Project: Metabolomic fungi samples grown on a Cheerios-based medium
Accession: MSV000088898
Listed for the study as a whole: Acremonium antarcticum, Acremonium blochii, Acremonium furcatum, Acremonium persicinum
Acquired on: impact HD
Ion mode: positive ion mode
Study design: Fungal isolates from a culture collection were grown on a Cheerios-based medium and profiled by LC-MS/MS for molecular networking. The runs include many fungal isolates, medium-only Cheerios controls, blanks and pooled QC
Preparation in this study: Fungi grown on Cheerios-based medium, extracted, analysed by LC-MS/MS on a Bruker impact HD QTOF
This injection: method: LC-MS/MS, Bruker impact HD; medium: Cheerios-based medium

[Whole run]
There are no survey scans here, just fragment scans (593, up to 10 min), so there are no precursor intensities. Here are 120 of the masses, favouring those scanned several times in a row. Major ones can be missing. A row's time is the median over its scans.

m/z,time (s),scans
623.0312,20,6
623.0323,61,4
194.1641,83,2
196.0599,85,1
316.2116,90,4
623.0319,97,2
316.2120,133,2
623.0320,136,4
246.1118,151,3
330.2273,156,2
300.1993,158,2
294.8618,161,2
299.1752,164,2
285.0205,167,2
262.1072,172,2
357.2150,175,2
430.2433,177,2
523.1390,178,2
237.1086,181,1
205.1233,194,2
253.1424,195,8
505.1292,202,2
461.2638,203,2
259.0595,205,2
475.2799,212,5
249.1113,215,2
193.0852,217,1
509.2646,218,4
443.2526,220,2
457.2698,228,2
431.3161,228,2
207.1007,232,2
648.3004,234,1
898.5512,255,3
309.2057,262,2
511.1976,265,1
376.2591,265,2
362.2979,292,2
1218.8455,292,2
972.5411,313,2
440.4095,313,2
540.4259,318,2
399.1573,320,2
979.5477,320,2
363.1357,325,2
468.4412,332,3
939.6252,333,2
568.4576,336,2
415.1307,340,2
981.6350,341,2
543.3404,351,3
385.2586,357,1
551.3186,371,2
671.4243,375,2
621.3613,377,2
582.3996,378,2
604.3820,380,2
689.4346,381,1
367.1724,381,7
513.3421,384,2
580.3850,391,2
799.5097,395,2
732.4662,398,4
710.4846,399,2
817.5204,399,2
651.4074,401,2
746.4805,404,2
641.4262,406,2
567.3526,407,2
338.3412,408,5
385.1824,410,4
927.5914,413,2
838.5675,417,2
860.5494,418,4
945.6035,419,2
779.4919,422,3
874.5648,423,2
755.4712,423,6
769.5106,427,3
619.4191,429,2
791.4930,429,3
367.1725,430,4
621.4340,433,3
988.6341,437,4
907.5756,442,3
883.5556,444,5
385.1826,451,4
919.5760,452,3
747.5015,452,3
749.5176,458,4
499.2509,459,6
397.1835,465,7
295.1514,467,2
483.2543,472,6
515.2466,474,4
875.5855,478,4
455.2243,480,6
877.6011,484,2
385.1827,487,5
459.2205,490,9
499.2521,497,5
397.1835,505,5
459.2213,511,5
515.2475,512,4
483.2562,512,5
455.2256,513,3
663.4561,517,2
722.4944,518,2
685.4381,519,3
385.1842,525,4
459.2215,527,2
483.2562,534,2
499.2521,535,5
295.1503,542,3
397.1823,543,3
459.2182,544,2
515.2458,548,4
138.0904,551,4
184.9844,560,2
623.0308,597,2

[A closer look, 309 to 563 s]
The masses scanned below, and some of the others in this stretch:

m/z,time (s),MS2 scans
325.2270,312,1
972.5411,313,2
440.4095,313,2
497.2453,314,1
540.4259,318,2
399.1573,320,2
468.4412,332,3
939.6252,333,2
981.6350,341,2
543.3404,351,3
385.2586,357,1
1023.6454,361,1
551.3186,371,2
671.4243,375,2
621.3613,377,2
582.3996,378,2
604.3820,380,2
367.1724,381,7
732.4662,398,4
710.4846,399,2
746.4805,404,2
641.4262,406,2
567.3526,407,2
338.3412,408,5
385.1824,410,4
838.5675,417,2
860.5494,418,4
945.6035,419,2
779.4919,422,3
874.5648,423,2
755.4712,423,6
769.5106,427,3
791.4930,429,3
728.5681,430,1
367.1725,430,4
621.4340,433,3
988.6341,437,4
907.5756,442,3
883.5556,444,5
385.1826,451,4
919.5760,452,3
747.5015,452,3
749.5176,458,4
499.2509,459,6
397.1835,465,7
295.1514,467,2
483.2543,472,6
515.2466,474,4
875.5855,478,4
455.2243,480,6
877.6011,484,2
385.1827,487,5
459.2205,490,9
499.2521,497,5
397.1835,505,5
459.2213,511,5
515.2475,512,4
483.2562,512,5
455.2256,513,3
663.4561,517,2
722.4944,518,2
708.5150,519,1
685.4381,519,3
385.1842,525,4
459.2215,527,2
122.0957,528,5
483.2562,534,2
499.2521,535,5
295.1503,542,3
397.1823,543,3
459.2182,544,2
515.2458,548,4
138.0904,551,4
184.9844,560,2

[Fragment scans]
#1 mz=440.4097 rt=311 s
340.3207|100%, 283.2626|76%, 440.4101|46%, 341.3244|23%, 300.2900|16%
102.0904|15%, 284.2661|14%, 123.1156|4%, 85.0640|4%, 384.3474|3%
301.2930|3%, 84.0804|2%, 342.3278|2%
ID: C27H54NO3+; most likely C27H53NO3 as [M+H]+. No structure assigned.
Structure candidates for C27H53NO3 [M+H]+, most likely first:
  CCCCCCCCCCCCCCCC(=O)OCCN1C(C)(C)CC(O)CC1(C)C (in silico), p=0.20
  not listed, p=0.80
Peak assignments:
  102.0904 C5H12NO+
  283.2626 C18H35O2+ (loss of C9H19NO)
  300.2900 C18H38NO2+ (loss of C9H16O)
  340.3207 C21H42NO2+ (loss of C6H12O)
  440.4101 C27H54NO3+ precursor

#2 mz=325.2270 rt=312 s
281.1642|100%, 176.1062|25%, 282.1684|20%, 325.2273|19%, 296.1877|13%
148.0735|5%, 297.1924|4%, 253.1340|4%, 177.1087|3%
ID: Composition C21H29N2O+; not identified further. Class: Benzene and substituted derivatives.
Peak assignments:
  176.1062 C11H14NO+ (loss of C10H15N)
  281.1642 C18H21N2O+ (loss of C3H8)
  325.2273 C21H29N2O+ precursor

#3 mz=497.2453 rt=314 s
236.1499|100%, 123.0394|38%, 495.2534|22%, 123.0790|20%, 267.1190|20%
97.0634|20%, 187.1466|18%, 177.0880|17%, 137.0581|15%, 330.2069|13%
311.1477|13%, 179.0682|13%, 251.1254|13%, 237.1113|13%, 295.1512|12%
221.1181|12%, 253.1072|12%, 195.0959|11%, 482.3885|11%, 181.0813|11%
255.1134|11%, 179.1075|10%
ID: No confident formula. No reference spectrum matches.

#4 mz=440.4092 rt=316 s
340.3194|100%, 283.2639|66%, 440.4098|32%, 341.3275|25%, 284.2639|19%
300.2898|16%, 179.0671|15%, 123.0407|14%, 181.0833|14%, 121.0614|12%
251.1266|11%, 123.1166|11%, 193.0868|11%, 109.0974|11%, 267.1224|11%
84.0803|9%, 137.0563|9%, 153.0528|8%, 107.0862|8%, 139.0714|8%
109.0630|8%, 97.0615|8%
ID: Ion formula probably C27H54NO3+.
Peak assignments:
  84.0803 C5H10N+
  107.0862 C8H11+
  123.1166 C9H15+
  283.2639 C18H35O2+ (loss of C9H19NO)
  300.2898 C18H38NO2+ (loss of C9H16O)
  340.3194 C21H42NO2+ (loss of C6H12O)
  440.4098 C27H54NO3+ precursor

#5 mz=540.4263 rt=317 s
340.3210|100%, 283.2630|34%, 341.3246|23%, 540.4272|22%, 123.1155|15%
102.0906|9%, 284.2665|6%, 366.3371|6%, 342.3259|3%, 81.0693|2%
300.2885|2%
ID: C31H58NO6+; most likely C31H57NO6 as [M+H]+. No structure assigned. Class: Fatty Acyls.
Structure candidates for C31H57NO6 [M+H]+, most likely first:
  CCCCCCCCCCCCCCCC(=O)OCCN1C(C)(C)CC(OC(=O)CCC(=O)O)CC1(C)C (in silico), p=0.23
  not listed, p=0.77
Peak assignments:
  102.0906 C5H12NO+
  123.1155 C9H15+
  283.2630 C18H35O2+
  340.3210 C21H42NO2+
  366.3371 C23H44NO2+ (loss of C8H14O4)
  540.4272 C31H58NO6+ precursor

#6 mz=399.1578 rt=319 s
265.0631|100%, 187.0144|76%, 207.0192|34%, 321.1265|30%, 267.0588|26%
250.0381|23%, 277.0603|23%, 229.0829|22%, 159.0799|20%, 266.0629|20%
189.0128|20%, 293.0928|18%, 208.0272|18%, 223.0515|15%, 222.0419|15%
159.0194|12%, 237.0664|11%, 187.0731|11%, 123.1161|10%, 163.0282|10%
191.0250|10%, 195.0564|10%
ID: Reads as metal adduct ion.

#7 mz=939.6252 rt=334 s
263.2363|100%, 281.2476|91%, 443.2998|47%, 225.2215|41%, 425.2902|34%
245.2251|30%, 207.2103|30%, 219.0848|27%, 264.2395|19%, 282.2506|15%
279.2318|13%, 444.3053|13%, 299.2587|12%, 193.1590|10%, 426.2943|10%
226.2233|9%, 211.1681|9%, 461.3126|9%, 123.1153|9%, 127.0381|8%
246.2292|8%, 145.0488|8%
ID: No confident formula. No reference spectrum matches.

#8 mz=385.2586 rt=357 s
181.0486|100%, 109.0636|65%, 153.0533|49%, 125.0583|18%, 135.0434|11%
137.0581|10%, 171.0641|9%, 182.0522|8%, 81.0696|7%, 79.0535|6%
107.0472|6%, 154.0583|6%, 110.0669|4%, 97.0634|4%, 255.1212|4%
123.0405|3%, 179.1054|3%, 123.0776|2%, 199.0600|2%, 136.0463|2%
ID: C21H37O6+; most likely C21H36O6 as [M+H]+. No structure assigned.
Structure candidates for C21H36O6 [M+H]+, most likely first:
  tributyl cyclohexane-1,2,3-tricarboxylate, CCCCOC(=O)C1CCCC(C(=O)OCCCC)C1C(=O)OCCCC, p=0.22
  tributyl cyclohexane-1,2,4-tricarboxylate, CCCCOC(=O)C1CCC(C(=O)OCCCC)C(C(=O)OCCCC)C1, p=0.15
  tris(2-methylpropyl) cyclohexane-1,2,3-tricarboxylate, CC(C)COC(=O)C1CCCC(C(=O)OCC(C)C)C1C(=O)OCC(C)C, p=0.09
  tributyl cyclohexane-1,3,5-tricarboxylate, CCCCOC(=O)C1CC(C(=O)OCCCC)CC(C(=O)OCCCC)C1, p=0.06
  tris(2-methylpropyl) cyclohexane-1,2,4-tricarboxylate, CC(C)COC(=O)C1CCC(C(=O)OCC(C)C)C(C(=O)OCC(C)C)C1, p=0.06
  not listed, p=0.42
Peak assignments:
  79.0535 C6H7+
  81.0696 C6H9+
  97.0634 C6H9O+
  109.0636 C7H9O+
  125.0583 C7H9O2+
  135.0434 C8H7O2+
  137.0581 C8H9O2+
  153.0533 C8H9O3+
  171.0641 C8H11O4+
  181.0486 C9H9O4+
  255.1212 C13H19O5+ (loss of C8H18O)

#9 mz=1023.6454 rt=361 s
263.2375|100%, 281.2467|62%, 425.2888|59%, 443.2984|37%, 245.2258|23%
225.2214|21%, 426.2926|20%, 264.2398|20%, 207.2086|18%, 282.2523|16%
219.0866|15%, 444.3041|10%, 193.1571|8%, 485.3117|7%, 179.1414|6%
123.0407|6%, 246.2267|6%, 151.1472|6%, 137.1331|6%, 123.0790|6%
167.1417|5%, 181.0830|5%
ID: Low-mass fragments fit 137.1331 C10H17+. No confident formula. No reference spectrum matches.

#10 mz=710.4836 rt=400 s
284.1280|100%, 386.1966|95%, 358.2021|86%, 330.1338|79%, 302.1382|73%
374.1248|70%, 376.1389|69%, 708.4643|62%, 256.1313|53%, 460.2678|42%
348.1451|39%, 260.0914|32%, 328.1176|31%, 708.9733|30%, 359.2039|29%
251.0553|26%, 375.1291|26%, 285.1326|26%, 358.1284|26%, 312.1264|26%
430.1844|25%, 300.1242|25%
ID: Formula candidates: C39H68NO10+ 0.21. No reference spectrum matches.

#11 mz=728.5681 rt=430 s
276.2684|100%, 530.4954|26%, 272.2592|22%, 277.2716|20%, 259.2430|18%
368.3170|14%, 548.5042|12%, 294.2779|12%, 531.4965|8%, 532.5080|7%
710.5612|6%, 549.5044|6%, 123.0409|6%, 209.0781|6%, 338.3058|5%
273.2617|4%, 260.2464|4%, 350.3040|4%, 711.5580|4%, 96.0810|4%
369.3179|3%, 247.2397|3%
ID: [M+H]+ of HexCer 35:2;O3, C41H77NO9.
Peak assignments:
  259.2430 C19H31+
  272.2592 C16H34NO2+
  276.2684 C19H34N+
  294.2779 C19H36NO+
  338.3058 C21H40NO2+
  368.3170 C22H42NO3+
  530.4954 C35H64NO2+ (loss of C6H14O7)
  532.5080 C35H66NO2+ (loss of C6H12O7)
  548.5042 C35H66NO3+ (loss of C6H12O6)
  549.5044 C39H65O+

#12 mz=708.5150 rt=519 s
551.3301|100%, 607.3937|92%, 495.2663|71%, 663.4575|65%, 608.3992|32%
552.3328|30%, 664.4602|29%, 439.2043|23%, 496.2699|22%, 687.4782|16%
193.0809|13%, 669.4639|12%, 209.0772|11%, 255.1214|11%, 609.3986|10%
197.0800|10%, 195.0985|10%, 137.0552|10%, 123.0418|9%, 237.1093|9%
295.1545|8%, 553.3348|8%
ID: Neutral losses: C2H7N to 663.4575. No confident formula. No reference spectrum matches.

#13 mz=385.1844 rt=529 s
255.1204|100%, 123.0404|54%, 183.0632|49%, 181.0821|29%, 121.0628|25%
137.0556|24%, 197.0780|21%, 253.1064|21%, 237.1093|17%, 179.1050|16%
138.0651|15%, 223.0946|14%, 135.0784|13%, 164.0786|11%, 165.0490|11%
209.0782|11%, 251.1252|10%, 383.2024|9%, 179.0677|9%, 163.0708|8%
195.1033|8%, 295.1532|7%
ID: Ion formula probably C17H30NaO8+.
Peak assignments:
  121.0628 C6H10NaO+
  135.0784 C7H12NaO+
  137.0556 C6H10NaO2+
  179.0677 C8H12NaO3+
  181.0821 C8H14NaO3+
  197.0780 C8H14NaO4+ (loss of C9H16O4)
  209.0782 C9H14NaO4+ (loss of C8H16O4)
  223.0946 C10H16NaO4+ (loss of C7H14O4)
  237.1093 C11H18NaO4+ (loss of C6H12O4)

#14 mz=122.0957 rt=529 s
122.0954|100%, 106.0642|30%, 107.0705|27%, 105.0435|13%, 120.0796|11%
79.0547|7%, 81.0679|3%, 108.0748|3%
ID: Ion formula probably C8H12N+. A better scan would help confirm this.

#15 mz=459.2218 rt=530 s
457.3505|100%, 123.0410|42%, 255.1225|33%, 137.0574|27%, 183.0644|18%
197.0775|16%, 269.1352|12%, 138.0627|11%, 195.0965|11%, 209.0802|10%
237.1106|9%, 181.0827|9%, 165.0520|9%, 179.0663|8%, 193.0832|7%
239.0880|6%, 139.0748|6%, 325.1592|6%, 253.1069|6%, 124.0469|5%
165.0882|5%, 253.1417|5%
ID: Reads as magnesium adduct ion (MgC16H38N3O8Cl+).

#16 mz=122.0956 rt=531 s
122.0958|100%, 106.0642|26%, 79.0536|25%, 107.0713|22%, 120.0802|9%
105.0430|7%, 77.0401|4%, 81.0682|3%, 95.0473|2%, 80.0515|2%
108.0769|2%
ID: C8H12N+; most likely C8H11N as [M+H]+. No structure assigned. Class: Pyridines and derivatives. A better scan would help confirm this.
Structure candidates for C8H11N [M+H]+, most likely first:
  2,4,6-Trimethylpyridine, Cc1cc(C)nc(C)c1, p=0.31
  2,3,6-trimethylpyridine, Cc1ccc(C)c(C)n1, p=0.03
  not listed, p=0.66
Peak assignments:
  79.0536 C6H7+ (loss of C2H5N)
  106.0642 C7H8N+ (loss of CH4)
  122.0958 C8H12N+ precursor

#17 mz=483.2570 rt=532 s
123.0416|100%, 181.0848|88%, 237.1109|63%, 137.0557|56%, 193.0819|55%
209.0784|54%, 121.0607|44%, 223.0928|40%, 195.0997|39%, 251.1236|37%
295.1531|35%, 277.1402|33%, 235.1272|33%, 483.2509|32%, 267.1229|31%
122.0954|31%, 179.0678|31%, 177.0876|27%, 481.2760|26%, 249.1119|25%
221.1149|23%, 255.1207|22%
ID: Ion formula probably C23H40NaO9+. A better scan would help confirm this.
Peak assignments:
  137.0557 C6H10NaO2+
  177.0876 C9H14NaO2+
  179.0678 C8H12NaO3+
  181.0848 C10H13O3+
  193.0819 C9H14NaO3+
  209.0784 C9H14NaO4+
  223.0928 C10H16NaO4+
  249.1119 C14H17O4+
  251.1236 C12H20NaO4+
  267.1229 C14H19O5+
  277.1402 C14H22NaO4+
  483.2509 C23H40NaO9+ precursor

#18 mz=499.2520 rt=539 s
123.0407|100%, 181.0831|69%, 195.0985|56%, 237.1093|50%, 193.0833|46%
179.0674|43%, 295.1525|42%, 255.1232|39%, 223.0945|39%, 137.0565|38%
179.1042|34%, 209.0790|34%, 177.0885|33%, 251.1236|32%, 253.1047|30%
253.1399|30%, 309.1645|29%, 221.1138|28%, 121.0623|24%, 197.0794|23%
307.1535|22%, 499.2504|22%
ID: Formula candidates: C23H40NaO10+ 0.15. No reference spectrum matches.

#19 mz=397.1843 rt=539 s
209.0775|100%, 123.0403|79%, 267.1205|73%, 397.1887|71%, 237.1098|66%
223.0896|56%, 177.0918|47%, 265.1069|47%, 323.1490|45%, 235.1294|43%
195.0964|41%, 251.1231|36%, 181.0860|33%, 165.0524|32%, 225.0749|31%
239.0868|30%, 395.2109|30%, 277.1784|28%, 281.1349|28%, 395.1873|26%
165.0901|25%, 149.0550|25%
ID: Neutral losses: C6H10O5 to 235.1294. No confident formula. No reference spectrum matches.

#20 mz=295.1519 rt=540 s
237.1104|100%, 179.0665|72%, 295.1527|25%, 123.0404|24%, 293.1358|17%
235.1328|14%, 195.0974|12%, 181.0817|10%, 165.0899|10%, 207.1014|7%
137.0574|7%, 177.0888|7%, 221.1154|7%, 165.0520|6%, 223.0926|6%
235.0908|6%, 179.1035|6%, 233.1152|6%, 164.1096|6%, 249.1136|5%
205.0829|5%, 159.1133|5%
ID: Ion formula probably C14H24NaO5+.
Structure candidates for C14H24O5 [M+Na]+, most likely first:
  1,2-bis[(4S)-2,2-dimethyl-1,3-dioxolan-4-yl]but-3-en-2-ol, C=CC(O)(CC1COC(C)(C)O1)C1COC(C)(C)O1, p=0.16
  not listed, p=0.84
Peak assignments:
  137.0574 C6H10NaO2+ (loss of C8H14O3)
  165.0520 C7H10NaO3+ (loss of C7H14O2)
  165.0899 C10H13O2+
  177.0888 C9H14NaO2+ (loss of C5H10O3)
  179.0665 C8H12NaO3+ (loss of C6H12O2)
  179.1035 C9H16NaO2+ (loss of C5H8O3)
  181.0817 C8H14NaO3+ (loss of C6H10O2)
  195.0974 C9H16NaO3+ (loss of C5H8O2)
  205.0829 C10H14NaO3+ (loss of C4H10O2)
  207.1014 C12H15O3+
  223.0926 C10H16NaO4+ (loss of C4H8O)
  235.1328 C14H19O3+
  295.1527 C14H24NaO5+ precursor

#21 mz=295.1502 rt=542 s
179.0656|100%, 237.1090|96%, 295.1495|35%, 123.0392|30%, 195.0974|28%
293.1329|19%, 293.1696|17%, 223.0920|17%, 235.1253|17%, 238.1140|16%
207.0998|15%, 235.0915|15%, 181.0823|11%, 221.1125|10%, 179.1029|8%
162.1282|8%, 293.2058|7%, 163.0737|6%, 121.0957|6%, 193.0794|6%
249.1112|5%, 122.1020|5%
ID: Low-mass fragments fit 162.1282 C11H16N+, 121.0957 C4H13N2O2+. No confident formula. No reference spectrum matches.

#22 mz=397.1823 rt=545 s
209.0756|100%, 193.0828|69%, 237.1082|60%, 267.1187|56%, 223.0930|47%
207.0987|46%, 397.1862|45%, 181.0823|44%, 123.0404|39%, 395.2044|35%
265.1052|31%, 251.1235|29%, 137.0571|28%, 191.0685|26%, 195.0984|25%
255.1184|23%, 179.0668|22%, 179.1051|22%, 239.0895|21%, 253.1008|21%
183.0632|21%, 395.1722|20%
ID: Ion formula probably C20H29O8+. A better scan would help confirm this. Some main peaks are unassigned, so the spectrum may be mixed.

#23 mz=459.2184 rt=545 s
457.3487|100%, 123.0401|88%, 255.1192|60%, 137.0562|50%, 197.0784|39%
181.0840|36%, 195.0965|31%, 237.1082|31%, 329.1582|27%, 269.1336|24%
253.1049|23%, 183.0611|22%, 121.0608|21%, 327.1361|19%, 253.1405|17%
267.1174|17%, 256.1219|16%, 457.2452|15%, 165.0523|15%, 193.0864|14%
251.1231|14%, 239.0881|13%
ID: Reads as magnesium adduct ion (MgC16H38N3O8Cl+).

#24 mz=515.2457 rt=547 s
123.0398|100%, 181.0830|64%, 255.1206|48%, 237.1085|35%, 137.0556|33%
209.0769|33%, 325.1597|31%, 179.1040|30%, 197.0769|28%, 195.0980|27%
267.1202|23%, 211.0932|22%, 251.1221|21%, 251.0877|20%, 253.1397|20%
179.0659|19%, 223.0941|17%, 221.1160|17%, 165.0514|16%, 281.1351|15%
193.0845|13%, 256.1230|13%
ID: Ion formula probably C21H35N6O9+. The call may need more than this one scan.
Peak assignments:
  179.1040 C7H11N6+
  193.0845 C11H13O3+
  221.1160 C13H17O3+
  223.0941 C8H11N6O2+
  251.1221 C9H19N2O6+

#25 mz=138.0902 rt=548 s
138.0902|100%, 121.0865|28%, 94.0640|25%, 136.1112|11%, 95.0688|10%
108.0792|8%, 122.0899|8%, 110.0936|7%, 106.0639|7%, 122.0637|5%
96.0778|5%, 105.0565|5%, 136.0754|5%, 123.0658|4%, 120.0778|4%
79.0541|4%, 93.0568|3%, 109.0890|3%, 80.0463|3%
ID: Composition C8H12NO+; not identified further. A better scan would help confirm this.

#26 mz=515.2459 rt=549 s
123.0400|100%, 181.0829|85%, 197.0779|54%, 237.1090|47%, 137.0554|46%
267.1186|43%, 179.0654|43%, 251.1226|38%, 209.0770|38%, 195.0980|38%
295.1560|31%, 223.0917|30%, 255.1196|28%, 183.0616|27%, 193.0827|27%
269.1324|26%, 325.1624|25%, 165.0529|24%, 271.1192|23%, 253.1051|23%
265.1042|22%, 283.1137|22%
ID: Ion formula probably C21H35N6O9+. The call may need more than this one scan.
Peak assignments:
  179.0654 C5H11N2O5+

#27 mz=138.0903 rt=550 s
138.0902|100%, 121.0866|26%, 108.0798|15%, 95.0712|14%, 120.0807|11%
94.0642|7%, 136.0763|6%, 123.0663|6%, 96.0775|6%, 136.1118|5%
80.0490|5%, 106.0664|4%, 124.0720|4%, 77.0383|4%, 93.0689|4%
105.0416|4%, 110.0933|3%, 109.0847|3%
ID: Ion formula probably C8H12NO+. A better scan would help confirm this.

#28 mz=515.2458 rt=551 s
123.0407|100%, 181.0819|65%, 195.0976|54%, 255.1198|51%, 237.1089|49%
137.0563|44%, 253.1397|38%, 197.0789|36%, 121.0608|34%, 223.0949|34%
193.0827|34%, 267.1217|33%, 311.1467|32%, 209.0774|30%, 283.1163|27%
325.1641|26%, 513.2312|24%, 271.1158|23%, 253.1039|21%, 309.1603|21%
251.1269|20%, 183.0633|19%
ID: Ion formula probably C21H35N6O9+. The call may need more than this one scan.
Peak assignments:
  121.0608 C3H9N2O3+
  309.1603 C19H21N2O2+

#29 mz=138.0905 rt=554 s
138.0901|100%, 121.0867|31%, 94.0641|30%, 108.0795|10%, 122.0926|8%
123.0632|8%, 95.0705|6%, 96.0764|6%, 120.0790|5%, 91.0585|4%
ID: Composition C8H12NO+; not identified further. A better scan would help confirm this.

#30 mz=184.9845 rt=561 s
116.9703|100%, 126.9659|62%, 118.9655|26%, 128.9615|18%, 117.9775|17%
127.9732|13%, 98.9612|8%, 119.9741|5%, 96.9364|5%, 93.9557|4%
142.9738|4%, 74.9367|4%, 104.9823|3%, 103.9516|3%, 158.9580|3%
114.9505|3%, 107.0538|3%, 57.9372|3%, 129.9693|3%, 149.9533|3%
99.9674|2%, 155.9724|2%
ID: Reads as inorganic or metal-containing ion.

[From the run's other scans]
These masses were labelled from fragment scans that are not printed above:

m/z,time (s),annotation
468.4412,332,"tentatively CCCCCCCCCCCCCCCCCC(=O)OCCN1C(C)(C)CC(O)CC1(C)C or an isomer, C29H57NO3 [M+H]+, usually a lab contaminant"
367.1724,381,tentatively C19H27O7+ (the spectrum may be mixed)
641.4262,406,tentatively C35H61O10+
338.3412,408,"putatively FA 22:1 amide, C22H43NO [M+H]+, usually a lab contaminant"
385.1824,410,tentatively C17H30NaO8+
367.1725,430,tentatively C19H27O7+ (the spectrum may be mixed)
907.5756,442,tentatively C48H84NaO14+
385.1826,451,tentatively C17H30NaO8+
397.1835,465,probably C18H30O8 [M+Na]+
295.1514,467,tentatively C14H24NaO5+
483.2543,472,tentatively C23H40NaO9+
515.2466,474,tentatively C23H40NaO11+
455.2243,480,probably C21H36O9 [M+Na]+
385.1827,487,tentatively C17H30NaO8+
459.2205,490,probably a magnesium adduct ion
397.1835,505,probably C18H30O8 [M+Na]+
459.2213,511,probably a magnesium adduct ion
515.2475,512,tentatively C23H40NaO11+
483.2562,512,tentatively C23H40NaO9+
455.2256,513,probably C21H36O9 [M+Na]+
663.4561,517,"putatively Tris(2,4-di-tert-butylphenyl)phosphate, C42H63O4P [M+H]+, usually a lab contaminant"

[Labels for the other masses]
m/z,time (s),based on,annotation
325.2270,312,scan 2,C21H29N2O+
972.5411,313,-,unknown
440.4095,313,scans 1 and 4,probably C27H53NO3 [M+H]+
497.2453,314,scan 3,unknown
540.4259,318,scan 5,probably C31H57NO6 [M+H]+
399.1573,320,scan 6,probably a metal adduct ion
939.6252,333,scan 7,unknown
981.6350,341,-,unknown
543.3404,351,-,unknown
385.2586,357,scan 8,probably C21H36O6 [M+H]+
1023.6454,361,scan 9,unknown
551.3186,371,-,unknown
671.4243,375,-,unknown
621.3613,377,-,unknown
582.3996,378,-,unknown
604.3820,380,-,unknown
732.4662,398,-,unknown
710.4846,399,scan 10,unknown
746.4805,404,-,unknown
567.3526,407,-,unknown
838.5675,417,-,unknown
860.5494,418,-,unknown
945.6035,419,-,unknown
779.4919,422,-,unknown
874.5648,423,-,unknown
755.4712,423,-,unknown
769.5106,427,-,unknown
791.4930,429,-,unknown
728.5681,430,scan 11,"HexCer 35:2;O3, C41H77NO9 [M+H]+"
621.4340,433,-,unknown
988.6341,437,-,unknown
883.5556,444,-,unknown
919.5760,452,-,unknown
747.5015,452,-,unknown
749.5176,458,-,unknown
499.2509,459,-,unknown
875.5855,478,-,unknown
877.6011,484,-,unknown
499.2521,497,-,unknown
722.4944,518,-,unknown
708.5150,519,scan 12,unknown
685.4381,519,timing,"probably [M+Na]+ of the molecule that gives 663.4561 (putatively Tris(2,4-di-tert-butylphenyl)phosphate), usually a lab contaminant"
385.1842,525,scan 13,tentatively C17H30NaO8+
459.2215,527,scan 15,probably a magnesium adduct ion
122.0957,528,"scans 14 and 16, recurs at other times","probably C8H11N [M+H]+ (perhaps background, or a peak's tail)"
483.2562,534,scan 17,tentatively C23H40NaO9+
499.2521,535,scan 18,unknown
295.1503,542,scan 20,tentatively C14H24NaO5+
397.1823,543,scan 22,tentatively C20H29O8+ (the spectrum may be mixed)
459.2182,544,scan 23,probably a magnesium adduct ion
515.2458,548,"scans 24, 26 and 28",tentatively C21H35N6O9+
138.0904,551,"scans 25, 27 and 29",probably C8H12NO+
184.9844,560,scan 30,probably an inorganic or metal-containing ion

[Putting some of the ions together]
- At 517 s, 2 masses probably come from one molecule, putatively Tris(2,4-di-tert-butylphenyl)phosphate (C42H63O4P), usually a lab contaminant: 663.4561 [M+H]+ and 685.4381 [M+Na]+.